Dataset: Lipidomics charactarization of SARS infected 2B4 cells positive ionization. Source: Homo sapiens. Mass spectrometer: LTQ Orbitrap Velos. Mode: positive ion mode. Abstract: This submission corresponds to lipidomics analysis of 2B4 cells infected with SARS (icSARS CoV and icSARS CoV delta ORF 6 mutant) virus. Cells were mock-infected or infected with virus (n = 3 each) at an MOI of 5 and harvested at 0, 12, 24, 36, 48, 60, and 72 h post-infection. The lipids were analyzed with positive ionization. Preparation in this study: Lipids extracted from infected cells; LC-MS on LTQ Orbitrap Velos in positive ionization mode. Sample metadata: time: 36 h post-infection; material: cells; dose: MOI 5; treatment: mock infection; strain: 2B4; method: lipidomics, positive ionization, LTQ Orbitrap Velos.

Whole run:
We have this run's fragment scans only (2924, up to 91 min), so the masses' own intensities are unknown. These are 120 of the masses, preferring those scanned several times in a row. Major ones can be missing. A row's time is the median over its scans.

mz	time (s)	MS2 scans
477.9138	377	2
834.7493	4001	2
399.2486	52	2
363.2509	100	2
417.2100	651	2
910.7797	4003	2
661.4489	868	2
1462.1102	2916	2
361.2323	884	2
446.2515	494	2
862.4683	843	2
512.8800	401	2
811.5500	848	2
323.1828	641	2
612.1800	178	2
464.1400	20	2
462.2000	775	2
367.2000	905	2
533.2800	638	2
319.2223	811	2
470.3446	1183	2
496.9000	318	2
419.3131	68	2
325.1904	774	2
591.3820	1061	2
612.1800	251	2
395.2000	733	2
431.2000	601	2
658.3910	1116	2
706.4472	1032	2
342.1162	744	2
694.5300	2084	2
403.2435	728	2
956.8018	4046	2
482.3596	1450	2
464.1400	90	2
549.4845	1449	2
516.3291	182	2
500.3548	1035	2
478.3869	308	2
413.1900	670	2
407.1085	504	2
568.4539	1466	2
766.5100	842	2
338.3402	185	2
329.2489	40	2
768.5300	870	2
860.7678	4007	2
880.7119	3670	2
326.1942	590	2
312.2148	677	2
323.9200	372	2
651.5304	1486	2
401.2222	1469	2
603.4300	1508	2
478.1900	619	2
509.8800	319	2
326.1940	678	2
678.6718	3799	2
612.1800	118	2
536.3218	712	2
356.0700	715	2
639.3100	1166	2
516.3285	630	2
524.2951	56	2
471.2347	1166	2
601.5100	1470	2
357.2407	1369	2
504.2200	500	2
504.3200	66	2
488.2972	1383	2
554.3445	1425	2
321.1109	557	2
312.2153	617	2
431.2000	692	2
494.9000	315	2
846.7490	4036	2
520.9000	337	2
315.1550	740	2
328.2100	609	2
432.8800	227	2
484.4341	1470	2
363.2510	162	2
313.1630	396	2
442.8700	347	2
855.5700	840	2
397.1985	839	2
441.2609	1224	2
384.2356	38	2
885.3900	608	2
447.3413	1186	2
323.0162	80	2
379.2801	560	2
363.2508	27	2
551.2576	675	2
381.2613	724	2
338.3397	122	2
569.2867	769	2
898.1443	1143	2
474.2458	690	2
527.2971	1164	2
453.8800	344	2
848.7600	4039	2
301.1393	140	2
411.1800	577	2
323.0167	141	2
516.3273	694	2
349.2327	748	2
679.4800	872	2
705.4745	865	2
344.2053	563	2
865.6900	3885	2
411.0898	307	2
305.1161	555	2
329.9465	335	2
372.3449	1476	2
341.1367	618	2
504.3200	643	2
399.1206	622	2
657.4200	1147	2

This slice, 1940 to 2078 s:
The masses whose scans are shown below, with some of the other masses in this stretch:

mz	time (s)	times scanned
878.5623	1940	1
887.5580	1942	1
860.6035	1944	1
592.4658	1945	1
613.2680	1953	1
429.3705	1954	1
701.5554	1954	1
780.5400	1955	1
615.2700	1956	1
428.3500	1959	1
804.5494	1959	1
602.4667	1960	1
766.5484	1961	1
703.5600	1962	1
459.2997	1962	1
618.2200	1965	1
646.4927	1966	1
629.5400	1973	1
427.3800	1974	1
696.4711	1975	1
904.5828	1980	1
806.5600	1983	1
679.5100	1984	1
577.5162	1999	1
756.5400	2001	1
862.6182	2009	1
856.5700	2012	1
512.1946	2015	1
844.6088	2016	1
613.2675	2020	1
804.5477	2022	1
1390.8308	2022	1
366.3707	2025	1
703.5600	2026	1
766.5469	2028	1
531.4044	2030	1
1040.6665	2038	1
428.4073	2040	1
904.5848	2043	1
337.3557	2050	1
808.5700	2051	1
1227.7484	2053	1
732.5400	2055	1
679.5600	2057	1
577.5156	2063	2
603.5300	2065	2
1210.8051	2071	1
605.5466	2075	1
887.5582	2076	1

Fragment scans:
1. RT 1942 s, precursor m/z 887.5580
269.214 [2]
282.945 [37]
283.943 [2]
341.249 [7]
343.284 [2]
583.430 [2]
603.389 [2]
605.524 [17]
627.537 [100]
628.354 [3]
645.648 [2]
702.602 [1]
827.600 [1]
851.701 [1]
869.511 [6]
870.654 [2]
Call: Ion formula C45H85NaO13P+; adduct and structure open. A better scan would help confirm this.

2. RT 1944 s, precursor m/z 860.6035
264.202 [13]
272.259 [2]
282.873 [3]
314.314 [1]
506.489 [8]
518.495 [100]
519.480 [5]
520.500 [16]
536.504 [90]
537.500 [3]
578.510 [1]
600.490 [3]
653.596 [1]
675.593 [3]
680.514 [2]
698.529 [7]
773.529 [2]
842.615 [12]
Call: Ion formula C46H86NO13+; adduct and structure open. A better scan would help confirm this.

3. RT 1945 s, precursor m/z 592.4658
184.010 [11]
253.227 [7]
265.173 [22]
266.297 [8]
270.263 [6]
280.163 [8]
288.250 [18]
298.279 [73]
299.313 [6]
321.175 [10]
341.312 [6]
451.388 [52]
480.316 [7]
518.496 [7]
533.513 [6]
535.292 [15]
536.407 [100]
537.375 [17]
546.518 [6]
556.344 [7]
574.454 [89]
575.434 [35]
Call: C32H67NO6P+; most likely C32H66NO6P as [M+H]+. No structure assigned. (p = 0.88). Class: Glycerophospholipids. A better scan would help confirm this.
Annotated peaks:
  m/z 451.388 C25H56O4P+
  m/z 536.407 C28H59NO6P+ loss of C4H8
  m/z 574.454 C32H65NO5P+ loss of H2O

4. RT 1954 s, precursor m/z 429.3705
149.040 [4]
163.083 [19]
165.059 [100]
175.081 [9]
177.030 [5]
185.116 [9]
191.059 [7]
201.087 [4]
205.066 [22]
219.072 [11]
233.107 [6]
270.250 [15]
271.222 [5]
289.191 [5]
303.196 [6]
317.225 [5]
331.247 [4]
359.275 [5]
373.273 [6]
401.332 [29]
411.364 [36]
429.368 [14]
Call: Tentative composition C29H49O2+. Some main peaks are unassigned, so the spectrum may be mixed.

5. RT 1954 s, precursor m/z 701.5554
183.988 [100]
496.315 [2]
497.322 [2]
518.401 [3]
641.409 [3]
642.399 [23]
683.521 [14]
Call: Tentative composition C39H78N2O6P+.

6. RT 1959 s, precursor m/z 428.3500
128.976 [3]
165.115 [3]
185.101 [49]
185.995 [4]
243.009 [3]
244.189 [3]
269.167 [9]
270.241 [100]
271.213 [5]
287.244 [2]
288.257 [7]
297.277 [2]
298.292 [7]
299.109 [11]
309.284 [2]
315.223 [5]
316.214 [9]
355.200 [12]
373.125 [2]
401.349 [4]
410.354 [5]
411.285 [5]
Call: Tentative composition C28H46NO2+. (p = 0.63).
Annotated peaks:
  m/z 270.241 C16H32NO2+

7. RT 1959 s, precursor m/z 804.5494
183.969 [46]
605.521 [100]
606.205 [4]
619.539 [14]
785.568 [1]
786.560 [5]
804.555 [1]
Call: Tentative composition C46H79NO8P+. A better scan would help confirm this.

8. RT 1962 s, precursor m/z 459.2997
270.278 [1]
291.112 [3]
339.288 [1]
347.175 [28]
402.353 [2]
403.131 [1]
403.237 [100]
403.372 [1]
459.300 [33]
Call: Tentative composition C28H44O3P+. A better scan would help confirm this. (p = 0.76).
Ranked candidates for C28H43O3P [M+H]+:
  CCC(C)c1ccc(OP(=O)(CC(C)CC(C)(C)C)Oc2ccc(C(C)CC)cc2)cc1 (26%)
  CCC(C)c1cccc(OP(=O)(CC(C)CC(C)(C)C)Oc2ccccc2C(C)CC)c1 (5%)
  other (69%)
Annotated peaks:
  m/z 347.175 C20H28O3P+
  m/z 403.237 C24H36O3P+ loss of C4H8
  m/z 459.300 C28H44O3P+ precursor

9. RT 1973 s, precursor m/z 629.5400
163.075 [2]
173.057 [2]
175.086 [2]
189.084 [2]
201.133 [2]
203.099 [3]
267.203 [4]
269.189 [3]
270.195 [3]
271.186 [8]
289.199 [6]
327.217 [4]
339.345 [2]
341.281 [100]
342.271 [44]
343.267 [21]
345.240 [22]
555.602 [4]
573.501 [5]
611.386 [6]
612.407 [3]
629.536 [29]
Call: Tentative composition C41H71O4+.

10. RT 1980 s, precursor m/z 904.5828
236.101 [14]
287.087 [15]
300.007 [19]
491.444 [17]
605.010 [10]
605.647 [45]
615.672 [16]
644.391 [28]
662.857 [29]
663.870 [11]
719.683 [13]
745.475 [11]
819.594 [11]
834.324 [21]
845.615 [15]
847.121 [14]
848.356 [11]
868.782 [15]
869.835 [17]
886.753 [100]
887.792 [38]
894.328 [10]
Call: Tentative composition C47H87NO13P+. Some main peaks are unassigned, so the spectrum may be mixed.

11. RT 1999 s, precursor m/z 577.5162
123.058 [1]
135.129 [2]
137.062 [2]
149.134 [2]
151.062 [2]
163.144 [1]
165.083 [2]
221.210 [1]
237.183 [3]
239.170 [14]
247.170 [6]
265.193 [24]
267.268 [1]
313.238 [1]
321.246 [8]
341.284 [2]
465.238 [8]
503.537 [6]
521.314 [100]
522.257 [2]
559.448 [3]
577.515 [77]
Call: Tentative composition C37H69O4+. A better scan would help confirm this. Some main peaks are unassigned, so the spectrum may be mixed.

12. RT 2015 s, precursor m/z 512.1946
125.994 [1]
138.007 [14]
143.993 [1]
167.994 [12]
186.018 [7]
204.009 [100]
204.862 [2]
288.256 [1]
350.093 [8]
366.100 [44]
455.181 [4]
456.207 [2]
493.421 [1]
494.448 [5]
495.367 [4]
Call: Tentative composition C20H34NO14+. A better scan would help confirm this. (p = 0.77).
Ranked candidates:
  globo-H, CC(=O)NC1C(O)OC(CO)C(O)C1OC1OC(CO)C(O)C(O)C1OC1OC(C)C(O)C(O)C1O as [M+H-H2O]+ (8%)
  CC(=O)NC1=COC(CO)C(OC2OC(CO)C(O)C(O)C2OC2OC(C)C(O)C(O)C2O)C1O as [M+H]+ (6%)
  CC(=O)NC1=COC(CO)C(O)C1OC1OC(CO)C(O)C(O)C1OC1OC(C)C(O)C(O)C1O as [M+H]+ (3%)
  other (83%)
Annotated peaks:
  m/z 350.093 C9H20NO13+
  m/z 366.100 C13H20NO11+

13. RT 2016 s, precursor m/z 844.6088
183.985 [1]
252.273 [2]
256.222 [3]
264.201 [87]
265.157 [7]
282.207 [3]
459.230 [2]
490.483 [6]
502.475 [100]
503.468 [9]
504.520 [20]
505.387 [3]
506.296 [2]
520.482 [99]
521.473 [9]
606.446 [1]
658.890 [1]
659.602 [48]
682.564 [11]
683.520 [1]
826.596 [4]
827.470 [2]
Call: Probably Hex2Cer 34:1;O2, C46H87NO13, as [M+H-H2O]+. A better scan would help confirm this. (p = 0.70).
Annotated peaks:
  m/z 265.157 C19H21O+
  m/z 502.475 C34H62O2+•
  m/z 826.596 C46H84NO11+ loss of H2O

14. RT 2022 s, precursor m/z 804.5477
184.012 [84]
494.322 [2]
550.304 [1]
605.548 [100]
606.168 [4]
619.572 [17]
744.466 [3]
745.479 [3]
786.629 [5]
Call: Tentative composition C46H79NO8P+. A better scan would help confirm this. (p = 0.68).
Annotated peaks:
  m/z 605.548 C39H73O4+

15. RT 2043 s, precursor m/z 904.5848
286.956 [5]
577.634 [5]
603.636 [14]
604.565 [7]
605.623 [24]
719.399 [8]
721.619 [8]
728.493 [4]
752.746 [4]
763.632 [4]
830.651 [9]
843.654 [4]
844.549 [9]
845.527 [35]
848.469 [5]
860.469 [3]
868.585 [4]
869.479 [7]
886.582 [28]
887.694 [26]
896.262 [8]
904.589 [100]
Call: Tentative composition C47H87NO13P+. A better scan would help confirm this.

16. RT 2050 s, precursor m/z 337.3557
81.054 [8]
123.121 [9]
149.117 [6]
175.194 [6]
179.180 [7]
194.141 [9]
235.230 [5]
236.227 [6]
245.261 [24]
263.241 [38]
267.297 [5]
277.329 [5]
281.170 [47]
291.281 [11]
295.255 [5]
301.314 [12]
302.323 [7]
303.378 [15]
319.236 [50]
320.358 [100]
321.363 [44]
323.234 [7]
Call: Tentative composition C22H45N2+. Some main peaks are unassigned, so the spectrum may be mixed.

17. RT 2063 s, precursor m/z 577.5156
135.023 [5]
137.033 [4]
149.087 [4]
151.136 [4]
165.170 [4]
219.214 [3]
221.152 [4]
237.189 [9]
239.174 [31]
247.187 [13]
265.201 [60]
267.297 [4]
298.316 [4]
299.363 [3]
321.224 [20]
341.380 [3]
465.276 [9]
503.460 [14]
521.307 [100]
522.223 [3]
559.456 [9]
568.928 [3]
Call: Ion formula C37H69O4+; adduct and structure open. A better scan would help confirm this. Some main peaks are unassigned, so the spectrum may be mixed.

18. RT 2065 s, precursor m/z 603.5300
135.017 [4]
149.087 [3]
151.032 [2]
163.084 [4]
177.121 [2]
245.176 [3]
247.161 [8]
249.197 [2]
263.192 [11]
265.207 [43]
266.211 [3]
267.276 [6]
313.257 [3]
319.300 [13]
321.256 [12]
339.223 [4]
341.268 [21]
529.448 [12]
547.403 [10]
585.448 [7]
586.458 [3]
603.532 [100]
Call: Ion formula C39H71O4+; adduct and structure open. A better scan would help confirm this.

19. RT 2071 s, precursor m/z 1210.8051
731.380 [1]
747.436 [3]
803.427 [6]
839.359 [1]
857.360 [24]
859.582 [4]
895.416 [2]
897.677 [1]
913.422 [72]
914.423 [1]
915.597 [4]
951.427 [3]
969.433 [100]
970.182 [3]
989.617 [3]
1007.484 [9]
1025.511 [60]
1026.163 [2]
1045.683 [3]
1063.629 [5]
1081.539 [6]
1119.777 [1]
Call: Tentative composition C61H109N11NaO12+. Some main peaks are unassigned, so the spectrum may be mixed.

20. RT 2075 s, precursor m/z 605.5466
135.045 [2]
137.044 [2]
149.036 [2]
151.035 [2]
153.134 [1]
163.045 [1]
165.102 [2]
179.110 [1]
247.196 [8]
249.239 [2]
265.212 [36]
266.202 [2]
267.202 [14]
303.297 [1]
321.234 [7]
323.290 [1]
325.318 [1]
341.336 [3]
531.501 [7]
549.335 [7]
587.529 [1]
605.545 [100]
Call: Ion formula C39H73O4+; adduct and structure open. A better scan would help confirm this.

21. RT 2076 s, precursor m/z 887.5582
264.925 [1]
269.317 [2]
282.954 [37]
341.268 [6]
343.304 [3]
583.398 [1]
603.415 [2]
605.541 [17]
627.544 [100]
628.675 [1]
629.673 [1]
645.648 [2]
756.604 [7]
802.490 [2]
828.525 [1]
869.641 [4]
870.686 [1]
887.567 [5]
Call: C47H84O13P+; most likely C47H83O13P as [M+H]+. No structure assigned. A better scan would help confirm this. (p = 0.74).
Annotated peaks:
  m/z 341.268 C20H37O4+
  m/z 887.567 C47H84O13P+ precursor

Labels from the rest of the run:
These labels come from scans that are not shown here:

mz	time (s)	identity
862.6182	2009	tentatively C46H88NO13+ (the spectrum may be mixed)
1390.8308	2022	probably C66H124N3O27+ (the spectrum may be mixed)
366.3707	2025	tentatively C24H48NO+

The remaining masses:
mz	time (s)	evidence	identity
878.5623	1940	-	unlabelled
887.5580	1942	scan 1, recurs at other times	probably C45H85NaO13P+ (perhaps background, or a peak's tail)
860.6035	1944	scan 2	probably C46H86NO13+
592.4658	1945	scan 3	probably C32H66NO6P [M+H]+
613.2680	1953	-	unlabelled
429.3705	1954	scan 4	tentatively C29H49O2+ (the spectrum may be mixed)
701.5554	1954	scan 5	tentatively C39H78N2O6P+
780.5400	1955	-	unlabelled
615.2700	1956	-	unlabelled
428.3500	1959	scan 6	tentatively C28H46NO2+
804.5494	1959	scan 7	tentatively C46H79NO8P+
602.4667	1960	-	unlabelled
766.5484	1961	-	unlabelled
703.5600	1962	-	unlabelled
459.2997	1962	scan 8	tentatively C28H44O3P+
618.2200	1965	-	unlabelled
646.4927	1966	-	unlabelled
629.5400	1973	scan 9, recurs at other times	perhaps an isotope peak of C41H71O4+ (perhaps background, or a peak's tail)
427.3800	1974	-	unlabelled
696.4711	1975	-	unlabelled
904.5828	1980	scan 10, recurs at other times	tentatively C47H87NO13P+ (the spectrum may be mixed) (perhaps background, or a peak's tail)
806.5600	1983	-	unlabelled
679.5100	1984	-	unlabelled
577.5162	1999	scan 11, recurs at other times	tentatively C37H69O4+ (the spectrum may be mixed) (perhaps background, or a peak's tail)
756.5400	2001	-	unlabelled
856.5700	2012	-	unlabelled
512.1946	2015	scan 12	tentatively C20H34NO14+
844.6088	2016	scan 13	likely Hex2Cer 34:1;O2, C46H87NO13 [M+H-H2O]+
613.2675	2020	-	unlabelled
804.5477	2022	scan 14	tentatively C46H79NO8P+
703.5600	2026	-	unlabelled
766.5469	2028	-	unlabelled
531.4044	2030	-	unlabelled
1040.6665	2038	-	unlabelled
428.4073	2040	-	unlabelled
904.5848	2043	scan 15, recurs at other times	tentatively C47H87NO13P+ (perhaps background, or a peak's tail)
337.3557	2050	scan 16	tentatively C22H45N2+ (the spectrum may be mixed)
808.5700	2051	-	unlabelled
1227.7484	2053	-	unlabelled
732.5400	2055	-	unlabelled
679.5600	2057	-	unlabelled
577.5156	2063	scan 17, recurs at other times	probably C37H69O4+ (the spectrum may be mixed) (perhaps background, or a peak's tail)
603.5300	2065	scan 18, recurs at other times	probably C39H71O4+ (perhaps background, or a peak's tail)
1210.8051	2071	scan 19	tentatively C61H109N11NaO12+ (the spectrum may be mixed)
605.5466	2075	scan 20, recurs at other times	probably C39H73O4+ (perhaps background, or a peak's tail)
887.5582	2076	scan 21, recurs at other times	probably C47H83O13P [M+H]+ (perhaps background, or a peak's tail)